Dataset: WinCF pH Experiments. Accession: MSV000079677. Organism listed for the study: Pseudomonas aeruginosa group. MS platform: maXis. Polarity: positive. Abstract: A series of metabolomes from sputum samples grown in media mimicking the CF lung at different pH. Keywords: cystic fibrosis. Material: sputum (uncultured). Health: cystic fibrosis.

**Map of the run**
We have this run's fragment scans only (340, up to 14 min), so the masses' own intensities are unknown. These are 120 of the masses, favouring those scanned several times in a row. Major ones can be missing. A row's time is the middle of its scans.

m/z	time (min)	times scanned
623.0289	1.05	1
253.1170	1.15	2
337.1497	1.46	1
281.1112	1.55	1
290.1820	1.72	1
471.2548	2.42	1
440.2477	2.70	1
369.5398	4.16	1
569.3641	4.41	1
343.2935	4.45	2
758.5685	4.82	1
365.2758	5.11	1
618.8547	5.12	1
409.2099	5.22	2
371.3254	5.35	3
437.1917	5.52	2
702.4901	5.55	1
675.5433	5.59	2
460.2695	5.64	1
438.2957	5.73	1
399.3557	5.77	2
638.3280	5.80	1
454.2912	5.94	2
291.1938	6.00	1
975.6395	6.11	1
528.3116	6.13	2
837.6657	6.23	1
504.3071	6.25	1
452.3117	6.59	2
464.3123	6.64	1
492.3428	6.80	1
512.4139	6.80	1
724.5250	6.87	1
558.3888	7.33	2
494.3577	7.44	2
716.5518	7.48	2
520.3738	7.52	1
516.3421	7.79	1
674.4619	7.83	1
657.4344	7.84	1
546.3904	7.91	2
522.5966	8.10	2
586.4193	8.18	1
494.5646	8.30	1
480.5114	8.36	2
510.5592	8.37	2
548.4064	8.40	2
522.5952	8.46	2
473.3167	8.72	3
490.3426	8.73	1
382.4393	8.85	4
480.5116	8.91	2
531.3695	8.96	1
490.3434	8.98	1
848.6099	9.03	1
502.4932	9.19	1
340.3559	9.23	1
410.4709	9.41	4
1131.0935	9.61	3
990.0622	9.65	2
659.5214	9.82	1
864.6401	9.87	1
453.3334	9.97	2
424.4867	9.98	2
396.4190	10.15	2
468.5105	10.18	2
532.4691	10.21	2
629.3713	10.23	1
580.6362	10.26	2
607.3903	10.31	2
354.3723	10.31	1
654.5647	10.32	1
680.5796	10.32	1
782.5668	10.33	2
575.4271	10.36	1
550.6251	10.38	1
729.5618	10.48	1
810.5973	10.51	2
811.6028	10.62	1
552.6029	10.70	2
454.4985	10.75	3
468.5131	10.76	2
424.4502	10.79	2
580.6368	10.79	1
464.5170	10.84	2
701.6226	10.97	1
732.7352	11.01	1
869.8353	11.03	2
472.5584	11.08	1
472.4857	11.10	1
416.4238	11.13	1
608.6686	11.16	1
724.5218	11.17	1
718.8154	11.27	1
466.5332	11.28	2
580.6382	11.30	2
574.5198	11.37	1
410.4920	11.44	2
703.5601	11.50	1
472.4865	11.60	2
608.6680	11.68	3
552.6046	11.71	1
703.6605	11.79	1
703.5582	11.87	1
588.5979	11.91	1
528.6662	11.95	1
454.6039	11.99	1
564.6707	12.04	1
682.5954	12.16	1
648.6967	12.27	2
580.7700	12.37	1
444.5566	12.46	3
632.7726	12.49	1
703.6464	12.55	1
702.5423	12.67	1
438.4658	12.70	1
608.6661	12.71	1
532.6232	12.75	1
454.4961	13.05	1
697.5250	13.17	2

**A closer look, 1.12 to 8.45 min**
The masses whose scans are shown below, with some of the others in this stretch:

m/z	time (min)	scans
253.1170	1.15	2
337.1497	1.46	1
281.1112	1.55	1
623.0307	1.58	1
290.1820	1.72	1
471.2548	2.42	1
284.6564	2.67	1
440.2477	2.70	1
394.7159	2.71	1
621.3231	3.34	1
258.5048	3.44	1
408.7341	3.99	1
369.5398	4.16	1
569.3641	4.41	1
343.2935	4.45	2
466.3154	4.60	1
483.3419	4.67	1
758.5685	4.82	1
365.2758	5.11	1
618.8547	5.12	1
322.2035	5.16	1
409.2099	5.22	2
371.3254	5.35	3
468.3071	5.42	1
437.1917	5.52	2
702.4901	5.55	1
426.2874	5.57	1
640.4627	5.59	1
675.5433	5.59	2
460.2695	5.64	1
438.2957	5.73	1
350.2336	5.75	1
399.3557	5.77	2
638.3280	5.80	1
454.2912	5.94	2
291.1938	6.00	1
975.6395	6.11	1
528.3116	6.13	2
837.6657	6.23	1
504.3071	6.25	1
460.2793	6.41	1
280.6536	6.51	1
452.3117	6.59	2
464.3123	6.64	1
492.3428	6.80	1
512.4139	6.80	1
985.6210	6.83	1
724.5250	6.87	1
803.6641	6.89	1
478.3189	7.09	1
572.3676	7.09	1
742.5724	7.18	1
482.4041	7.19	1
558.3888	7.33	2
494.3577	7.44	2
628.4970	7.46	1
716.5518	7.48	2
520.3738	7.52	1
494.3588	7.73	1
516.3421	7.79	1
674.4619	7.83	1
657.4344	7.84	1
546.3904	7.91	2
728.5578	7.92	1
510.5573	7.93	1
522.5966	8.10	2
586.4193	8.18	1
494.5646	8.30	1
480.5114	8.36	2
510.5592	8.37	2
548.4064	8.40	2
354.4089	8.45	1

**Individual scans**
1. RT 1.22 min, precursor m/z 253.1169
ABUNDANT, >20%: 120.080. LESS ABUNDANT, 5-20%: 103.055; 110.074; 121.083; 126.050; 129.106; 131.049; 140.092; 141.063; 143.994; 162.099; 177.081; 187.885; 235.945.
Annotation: Low-mass fragments fit 120.080 C8H10N+. Often a marker: 120.080 (phenylalanine immonium); isomers are possible. Candidate ion formulas, none certain: C12H17N2O4+ 0.08.

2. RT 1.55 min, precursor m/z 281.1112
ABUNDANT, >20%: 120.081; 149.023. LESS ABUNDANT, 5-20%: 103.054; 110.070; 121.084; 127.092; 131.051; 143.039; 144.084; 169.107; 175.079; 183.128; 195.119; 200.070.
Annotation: Low-mass fragments fit 120.081 C8H10N+, 110.070 C5H8N3+, 103.054 C8H7+. Often a marker: 120.081 (phenylalanine immonium); isomers are possible.

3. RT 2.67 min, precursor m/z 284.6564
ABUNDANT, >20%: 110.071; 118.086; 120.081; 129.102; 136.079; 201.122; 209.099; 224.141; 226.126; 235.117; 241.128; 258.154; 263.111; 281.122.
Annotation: Unassigned.

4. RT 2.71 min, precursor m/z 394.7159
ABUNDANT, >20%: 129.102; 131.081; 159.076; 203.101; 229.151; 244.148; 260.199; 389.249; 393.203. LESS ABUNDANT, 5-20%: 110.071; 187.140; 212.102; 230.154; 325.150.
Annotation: Low-mass fragments fit 159.076 C6H11N2O3+, 131.081 C5H11N2O2+, 129.102 C6H13N2O+.

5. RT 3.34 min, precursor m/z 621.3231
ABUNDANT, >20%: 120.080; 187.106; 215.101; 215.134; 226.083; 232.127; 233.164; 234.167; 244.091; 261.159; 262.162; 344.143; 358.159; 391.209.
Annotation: Ion formula probably C29H45N6O9+. Estimated probability 0.59.
Peak assignments: 358.159: C15H24N3O7+; 261.159: C15H21N2O2+; 233.164: C14H21N2O+; 226.083: C9H12N3O4+; 215.101: C7H13N5O3+•; 120.080: C8H10N+
Ranked candidates for C29H44N6O9 [M+H]+: 0.10 CC(C)CC(NC(=O)C(NC(=O)C(N)CCC(=O)O)C(C)C)C(=O)NC(Cc1ccccc1)C(=O)NC(CC(N)=O)C(=O)O; 0.05 CC(C)CC(NC(=O)C(N)Cc1ccccc1)C(=O)NC(CC(=O)O)C(=O)NC(CCC(N)=O)C(=O)NC(C(=O)O)C(C)C; 0.85 other

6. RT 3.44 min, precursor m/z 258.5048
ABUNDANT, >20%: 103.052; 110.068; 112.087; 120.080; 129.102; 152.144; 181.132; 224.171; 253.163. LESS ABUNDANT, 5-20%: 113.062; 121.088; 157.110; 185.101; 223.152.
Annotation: Unknown.

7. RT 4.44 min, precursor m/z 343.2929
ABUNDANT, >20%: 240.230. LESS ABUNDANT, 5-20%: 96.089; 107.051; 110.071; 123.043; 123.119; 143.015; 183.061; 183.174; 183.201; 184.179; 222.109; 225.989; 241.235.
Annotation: Low-mass fragments fit 110.071 C5H8N3+.

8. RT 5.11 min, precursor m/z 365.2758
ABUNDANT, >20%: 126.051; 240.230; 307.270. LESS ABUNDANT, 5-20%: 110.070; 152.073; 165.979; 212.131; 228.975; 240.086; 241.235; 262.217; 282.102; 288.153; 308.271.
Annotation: Composition C19H38N2NaO3+; not identified further. Another ion of the same compound would help confirm this.

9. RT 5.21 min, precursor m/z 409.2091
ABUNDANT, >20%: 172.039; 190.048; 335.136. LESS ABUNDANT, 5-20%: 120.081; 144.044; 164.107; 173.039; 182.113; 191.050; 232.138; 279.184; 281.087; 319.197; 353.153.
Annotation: Low-mass fragments fit 120.081 C8H10N+.

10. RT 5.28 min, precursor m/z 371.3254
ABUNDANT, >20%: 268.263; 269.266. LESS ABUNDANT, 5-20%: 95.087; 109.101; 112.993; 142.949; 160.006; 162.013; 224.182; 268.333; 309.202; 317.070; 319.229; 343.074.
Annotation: Ion formula probably C21H43N2O3+. Estimated probability 0.62.
Peak assignments: 268.263: C17H34NO+ (loss of C4H9NO2); 109.101: C8H13+

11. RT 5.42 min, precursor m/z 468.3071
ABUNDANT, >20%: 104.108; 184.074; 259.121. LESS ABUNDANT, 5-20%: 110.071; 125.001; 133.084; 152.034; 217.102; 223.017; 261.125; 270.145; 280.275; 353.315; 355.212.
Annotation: lysophosphatidylcholine; LPC 14:0; C22H46NO7P; [M+H]+. Branching and the place of the chain on the backbone are not determined.
Peak assignments: 270.145: C10H25NO5P+ (loss of C12H22O2); 152.034: C7H6NO3+; 104.108: C5H14NO+

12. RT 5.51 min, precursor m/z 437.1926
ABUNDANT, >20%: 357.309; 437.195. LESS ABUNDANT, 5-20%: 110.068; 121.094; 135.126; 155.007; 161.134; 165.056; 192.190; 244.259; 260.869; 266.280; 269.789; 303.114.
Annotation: Ion formula probably C24H30NaO6+. This scan alone may not settle the call. Much of the strong signal is not assigned to this ion.

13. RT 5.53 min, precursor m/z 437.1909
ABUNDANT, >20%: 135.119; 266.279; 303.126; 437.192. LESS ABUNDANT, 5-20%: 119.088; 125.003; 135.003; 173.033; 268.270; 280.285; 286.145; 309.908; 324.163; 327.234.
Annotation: Ion formula probably C24H30NaO6+. This scan alone may not settle the call. Much of the strong signal is not assigned to this ion.

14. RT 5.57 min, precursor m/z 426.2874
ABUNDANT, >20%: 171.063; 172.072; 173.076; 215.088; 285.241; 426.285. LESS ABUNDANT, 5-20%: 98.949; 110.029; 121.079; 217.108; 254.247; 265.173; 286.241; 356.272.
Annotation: No confident match or formula.

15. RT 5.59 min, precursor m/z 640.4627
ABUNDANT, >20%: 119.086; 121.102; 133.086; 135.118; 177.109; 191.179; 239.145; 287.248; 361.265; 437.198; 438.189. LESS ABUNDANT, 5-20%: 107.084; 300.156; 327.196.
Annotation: Low-mass fragments fit 119.086 C9H11+.

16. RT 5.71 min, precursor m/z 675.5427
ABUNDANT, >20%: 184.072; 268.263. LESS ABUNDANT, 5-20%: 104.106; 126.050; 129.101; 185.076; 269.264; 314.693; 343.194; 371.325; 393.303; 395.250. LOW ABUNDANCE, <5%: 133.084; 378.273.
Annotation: Level 3: SM 32:1;O2 | C37H75N2O6P | [M+H]+. Only the total of carbons and double bonds is known.
Peak assignments: 371.325: C21H43N2O3+; 268.263: C17H34NO+; 184.072: C5H15NO4P+; 129.101: C6H13N2O+; 104.106: C5H14NO+

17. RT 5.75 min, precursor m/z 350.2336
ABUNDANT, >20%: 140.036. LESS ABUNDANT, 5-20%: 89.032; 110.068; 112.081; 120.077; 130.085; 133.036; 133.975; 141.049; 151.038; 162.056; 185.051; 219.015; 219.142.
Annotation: Ion formula probably C20H32NO4+. Much of the strong signal is not assigned to this ion.

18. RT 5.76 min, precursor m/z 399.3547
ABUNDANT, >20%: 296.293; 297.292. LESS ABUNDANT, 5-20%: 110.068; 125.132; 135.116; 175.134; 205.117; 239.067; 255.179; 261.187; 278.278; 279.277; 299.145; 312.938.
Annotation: Low-mass fragments fit 135.116 C10H15+, 125.132 C9H17+.

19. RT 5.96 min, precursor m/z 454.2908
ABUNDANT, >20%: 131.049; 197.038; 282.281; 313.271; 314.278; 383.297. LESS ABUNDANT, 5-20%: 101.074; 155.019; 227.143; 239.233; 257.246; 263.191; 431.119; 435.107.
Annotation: Fragments are those of a lysophosphatidylethanolamine. Mass fits LPE 16:0, C21H44NO7P, as [M+H]+. The spectrum gives chain length, not branching or attachment site.
Peak assignments: 257.246: C16H33O2+ (loss of C5H12NO5P); 227.143: C16H19O+; 131.049: C9H7O+

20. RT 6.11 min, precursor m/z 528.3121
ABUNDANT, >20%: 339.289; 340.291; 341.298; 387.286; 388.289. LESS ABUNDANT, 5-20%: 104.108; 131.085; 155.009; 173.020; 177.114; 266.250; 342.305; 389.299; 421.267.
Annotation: Ion formula probably C27H47NO7P+. This scan alone may not settle the call. Estimated probability 0.83.
Peak assignments: 339.289: C21H39O3+ (loss of C6H8NO4P); 155.009: C3H8O5P+; 131.085: C10H11+

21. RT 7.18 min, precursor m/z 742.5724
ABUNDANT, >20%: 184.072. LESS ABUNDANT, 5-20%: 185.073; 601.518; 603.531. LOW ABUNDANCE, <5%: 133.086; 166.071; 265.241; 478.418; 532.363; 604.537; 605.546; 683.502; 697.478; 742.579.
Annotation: Ion C42H81NO7P+, likely [M+H]+ of C42H80NO7P; structure open. Estimated probability 0.88. Class: Glycerophospholipids.
Peak assignments: 742.579: C42H81NO7P+ (precursor); 605.546: C39H73O4+ (loss of C3H8NO3P); 603.531: C39H71O4+ (loss of C3H10NO3P); 601.518: C39H69O4+; 184.072: C5H15NO4P+

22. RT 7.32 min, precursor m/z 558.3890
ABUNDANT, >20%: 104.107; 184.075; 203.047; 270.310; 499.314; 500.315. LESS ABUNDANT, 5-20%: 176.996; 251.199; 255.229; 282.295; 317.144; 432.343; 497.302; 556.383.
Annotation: Likely the lipid LPC O-20:1 (C28H58NO6P, [M+Na]+). Estimated probability 0.74.
Peak assignments: 499.314: C25H49NaO6P+ (loss of C3H9N); 251.199: C14H28NaO2+; 104.107: C5H14NO+

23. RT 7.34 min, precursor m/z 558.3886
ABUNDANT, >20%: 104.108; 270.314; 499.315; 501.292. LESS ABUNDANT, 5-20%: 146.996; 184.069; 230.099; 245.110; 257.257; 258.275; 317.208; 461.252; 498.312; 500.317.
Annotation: Ion formula probably C28H58NNaO6P+.

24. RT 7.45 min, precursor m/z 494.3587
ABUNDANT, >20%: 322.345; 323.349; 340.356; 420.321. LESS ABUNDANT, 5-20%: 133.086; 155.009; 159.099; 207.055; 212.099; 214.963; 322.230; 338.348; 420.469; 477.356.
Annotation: A weak lead: LPE O-20:1, C25H52NO6P, [M+H]+. Estimated probability 0.57.
Peak assignments: 420.321: C22H47NO4P+ (loss of C3H6O2); 340.356: C22H46NO+ (loss of C3H7O5P); 322.345: C22H44N+ (loss of C3H9O6P)

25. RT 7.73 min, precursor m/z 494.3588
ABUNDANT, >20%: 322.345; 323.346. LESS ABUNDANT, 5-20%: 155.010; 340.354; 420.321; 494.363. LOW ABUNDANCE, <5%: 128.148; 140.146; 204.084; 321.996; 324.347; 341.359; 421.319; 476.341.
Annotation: A weak lead: LPE O-20:1, C25H52NO6P, [M+H]+. This scan alone may not settle the call. Estimated probability 0.69.
Peak assignments: 494.363: C25H53NO6P+ (precursor); 420.321: C22H47NO4P+ (loss of C3H6O2); 322.345: C22H44N+ (loss of C3H9O6P); 155.010: C3H8O5P+

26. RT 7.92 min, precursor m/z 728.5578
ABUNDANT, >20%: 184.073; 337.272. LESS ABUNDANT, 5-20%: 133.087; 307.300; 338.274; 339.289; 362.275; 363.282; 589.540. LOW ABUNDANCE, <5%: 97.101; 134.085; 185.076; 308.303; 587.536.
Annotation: Composition C41H79NO7P+; not identified further. Estimated probability 1.00.
Peak assignments: 587.536: C39H71O3+ (loss of C2H8NO4P); 339.289: C21H39O3+; 337.272: C21H37O3+; 307.300: C21H39O+; 184.073: C5H15NO4P+; 97.101: C7H13+

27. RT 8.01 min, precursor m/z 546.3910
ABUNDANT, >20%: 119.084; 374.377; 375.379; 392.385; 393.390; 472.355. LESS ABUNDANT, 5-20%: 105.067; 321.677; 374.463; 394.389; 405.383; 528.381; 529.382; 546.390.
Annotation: Precursor loses H2O to 528.381.

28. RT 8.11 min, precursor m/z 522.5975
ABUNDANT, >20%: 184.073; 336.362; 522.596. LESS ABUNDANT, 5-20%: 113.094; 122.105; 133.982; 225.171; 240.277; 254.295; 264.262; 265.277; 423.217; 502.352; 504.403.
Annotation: No confident match or formula.

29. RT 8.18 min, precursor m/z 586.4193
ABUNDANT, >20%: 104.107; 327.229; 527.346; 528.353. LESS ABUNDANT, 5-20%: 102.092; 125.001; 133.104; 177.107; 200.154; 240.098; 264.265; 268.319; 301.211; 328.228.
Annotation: A weak lead: LPC O-22:1, C30H62NO6P, [M+Na]+. Estimated probability 0.54.
Peak assignments: 527.346: C27H53NaO6P+ (loss of C3H9N); 327.229: C15H36O5P+; 264.265: C16H35NNa+; 104.107: C5H14NO+; 102.092: C5H12NO+

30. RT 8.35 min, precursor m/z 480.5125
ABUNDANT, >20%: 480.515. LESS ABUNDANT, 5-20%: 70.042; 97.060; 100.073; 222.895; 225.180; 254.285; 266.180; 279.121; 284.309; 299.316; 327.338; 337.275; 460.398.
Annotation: Ion formula probably C32H66NO+. This scan alone may not settle the call.

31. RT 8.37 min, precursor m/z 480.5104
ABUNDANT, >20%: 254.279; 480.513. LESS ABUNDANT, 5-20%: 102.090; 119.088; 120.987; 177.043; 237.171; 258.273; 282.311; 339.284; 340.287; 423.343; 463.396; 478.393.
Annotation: Ion formula probably C32H66NO+. This scan alone may not settle the call. Much of the strong signal is not assigned to this ion.

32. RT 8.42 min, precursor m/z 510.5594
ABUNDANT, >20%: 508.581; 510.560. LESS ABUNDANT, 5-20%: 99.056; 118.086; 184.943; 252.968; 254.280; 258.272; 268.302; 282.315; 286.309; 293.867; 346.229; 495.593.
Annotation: Ion formula probably C34H72NO+. This scan alone may not settle the call.

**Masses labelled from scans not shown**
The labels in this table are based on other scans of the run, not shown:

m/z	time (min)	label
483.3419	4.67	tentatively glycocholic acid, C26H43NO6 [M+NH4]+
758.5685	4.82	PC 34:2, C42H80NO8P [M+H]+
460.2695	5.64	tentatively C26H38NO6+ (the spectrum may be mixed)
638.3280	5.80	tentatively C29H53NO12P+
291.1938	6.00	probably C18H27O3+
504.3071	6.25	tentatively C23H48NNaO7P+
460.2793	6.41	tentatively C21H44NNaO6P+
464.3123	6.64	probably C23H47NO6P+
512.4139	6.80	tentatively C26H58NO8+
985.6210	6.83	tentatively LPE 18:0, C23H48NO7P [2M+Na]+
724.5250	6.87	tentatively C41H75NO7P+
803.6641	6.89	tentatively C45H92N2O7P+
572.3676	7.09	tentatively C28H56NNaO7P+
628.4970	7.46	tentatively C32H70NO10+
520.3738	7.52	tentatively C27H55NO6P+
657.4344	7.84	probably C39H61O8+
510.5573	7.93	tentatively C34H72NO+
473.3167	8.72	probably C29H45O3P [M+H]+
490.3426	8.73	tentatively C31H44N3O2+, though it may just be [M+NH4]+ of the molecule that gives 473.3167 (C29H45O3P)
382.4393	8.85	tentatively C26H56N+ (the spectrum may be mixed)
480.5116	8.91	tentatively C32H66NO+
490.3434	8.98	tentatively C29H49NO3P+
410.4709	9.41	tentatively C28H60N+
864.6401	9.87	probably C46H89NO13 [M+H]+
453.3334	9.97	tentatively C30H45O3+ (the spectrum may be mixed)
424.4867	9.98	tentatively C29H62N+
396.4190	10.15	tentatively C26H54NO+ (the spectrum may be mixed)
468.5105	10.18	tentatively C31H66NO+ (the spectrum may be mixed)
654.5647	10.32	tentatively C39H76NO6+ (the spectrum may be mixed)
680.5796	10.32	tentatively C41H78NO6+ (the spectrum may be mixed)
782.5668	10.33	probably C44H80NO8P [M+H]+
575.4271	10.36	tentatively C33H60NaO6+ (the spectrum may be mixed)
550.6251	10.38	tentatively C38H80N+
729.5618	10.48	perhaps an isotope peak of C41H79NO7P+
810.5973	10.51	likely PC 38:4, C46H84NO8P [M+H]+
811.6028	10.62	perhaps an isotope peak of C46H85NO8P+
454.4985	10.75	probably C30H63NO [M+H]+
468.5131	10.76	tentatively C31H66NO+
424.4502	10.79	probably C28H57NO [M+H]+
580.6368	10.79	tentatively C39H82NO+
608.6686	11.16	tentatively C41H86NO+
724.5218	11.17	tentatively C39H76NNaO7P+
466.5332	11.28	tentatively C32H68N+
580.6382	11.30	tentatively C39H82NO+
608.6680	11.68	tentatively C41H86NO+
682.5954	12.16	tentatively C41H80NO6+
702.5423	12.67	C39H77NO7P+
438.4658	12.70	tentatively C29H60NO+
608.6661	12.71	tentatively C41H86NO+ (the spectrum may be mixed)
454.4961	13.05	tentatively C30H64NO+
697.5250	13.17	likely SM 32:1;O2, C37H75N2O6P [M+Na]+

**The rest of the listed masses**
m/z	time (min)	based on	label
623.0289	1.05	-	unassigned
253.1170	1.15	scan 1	unassigned
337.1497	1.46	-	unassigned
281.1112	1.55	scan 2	unassigned
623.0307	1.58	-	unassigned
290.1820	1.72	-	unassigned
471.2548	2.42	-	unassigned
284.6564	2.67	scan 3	unassigned
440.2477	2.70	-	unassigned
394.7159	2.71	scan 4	unassigned
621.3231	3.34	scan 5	tentatively C29H45N6O9+
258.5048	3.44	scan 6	unassigned
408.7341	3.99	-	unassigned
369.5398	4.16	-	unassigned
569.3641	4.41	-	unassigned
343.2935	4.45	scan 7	unassigned
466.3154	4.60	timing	probably [M+H]+ of the molecule that gives 483.3419 (tentatively glycocholic acid)
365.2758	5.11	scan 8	probably C19H38N2NaO3+
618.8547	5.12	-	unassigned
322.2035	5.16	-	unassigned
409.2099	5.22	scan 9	unassigned
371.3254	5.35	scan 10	tentatively C21H43N2O3+
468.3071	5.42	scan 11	LPC 14:0, C22H46NO7P [M+H]+
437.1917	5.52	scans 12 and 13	tentatively C24H30NaO6+ (the spectrum may be mixed)
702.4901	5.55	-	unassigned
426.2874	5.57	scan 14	unassigned
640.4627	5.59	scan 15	unassigned
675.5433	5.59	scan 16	SM 32:1;O2, C37H75N2O6P [M+H]+
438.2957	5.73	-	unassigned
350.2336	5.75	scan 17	tentatively C20H32NO4+ (the spectrum may be mixed)
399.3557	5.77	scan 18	unassigned
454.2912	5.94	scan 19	LPE 16:0, C21H44NO7P [M+H]+
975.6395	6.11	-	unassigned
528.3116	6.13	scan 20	tentatively C27H47NO7P+
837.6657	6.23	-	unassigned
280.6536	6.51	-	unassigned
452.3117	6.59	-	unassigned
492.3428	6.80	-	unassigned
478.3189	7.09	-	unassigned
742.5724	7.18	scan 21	probably C42H80NO7P [M+H]+
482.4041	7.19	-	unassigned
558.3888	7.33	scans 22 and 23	likely LPC O-20:1, C28H58NO6P [M+Na]+
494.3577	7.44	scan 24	tentatively LPE O-20:1, C25H52NO6P [M+H]+
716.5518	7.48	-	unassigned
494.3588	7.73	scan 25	tentatively LPE O-20:1, C25H52NO6P [M+H]+
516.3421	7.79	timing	probably [M+Na]+ of the molecule that gives 494.3588 (tentatively LPE O-20:1)
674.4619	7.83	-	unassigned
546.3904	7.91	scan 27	unassigned
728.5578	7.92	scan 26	C41H79NO7P+
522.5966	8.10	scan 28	unassigned
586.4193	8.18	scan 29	tentatively LPC O-22:1, C30H62NO6P [M+Na]+
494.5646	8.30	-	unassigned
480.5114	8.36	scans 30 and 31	tentatively C32H66NO+
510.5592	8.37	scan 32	tentatively C34H72NO+
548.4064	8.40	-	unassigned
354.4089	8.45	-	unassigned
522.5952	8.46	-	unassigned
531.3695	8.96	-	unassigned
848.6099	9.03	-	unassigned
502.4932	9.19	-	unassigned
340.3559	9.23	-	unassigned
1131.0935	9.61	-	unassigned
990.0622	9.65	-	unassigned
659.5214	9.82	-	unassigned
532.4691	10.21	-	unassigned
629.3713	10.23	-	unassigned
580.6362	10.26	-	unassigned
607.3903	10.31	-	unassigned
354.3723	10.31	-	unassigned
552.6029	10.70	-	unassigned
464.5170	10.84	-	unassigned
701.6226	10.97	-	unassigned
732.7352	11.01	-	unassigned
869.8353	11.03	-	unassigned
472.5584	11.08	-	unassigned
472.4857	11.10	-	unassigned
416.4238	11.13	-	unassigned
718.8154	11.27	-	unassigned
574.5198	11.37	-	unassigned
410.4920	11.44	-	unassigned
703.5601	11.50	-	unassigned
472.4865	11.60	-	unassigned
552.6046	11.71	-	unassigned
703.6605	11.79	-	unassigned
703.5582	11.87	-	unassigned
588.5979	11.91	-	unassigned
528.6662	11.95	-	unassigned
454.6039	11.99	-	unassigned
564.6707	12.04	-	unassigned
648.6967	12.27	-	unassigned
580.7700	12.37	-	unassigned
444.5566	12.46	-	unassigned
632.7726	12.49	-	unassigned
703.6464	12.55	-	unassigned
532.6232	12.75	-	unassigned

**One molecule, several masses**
- At 4.67 min, 2 masses probably come from one molecule, tentatively glycocholic acid (C26H43NO6): 483.3419 [M+NH4]+ and 466.3154 [M+H]+.
- At 7.73 min, 2 masses probably come from one molecule, tentatively LPE O-20:1 (C25H52NO6P): 494.3588 [M+H]+ and 516.3421 [M+Na]+.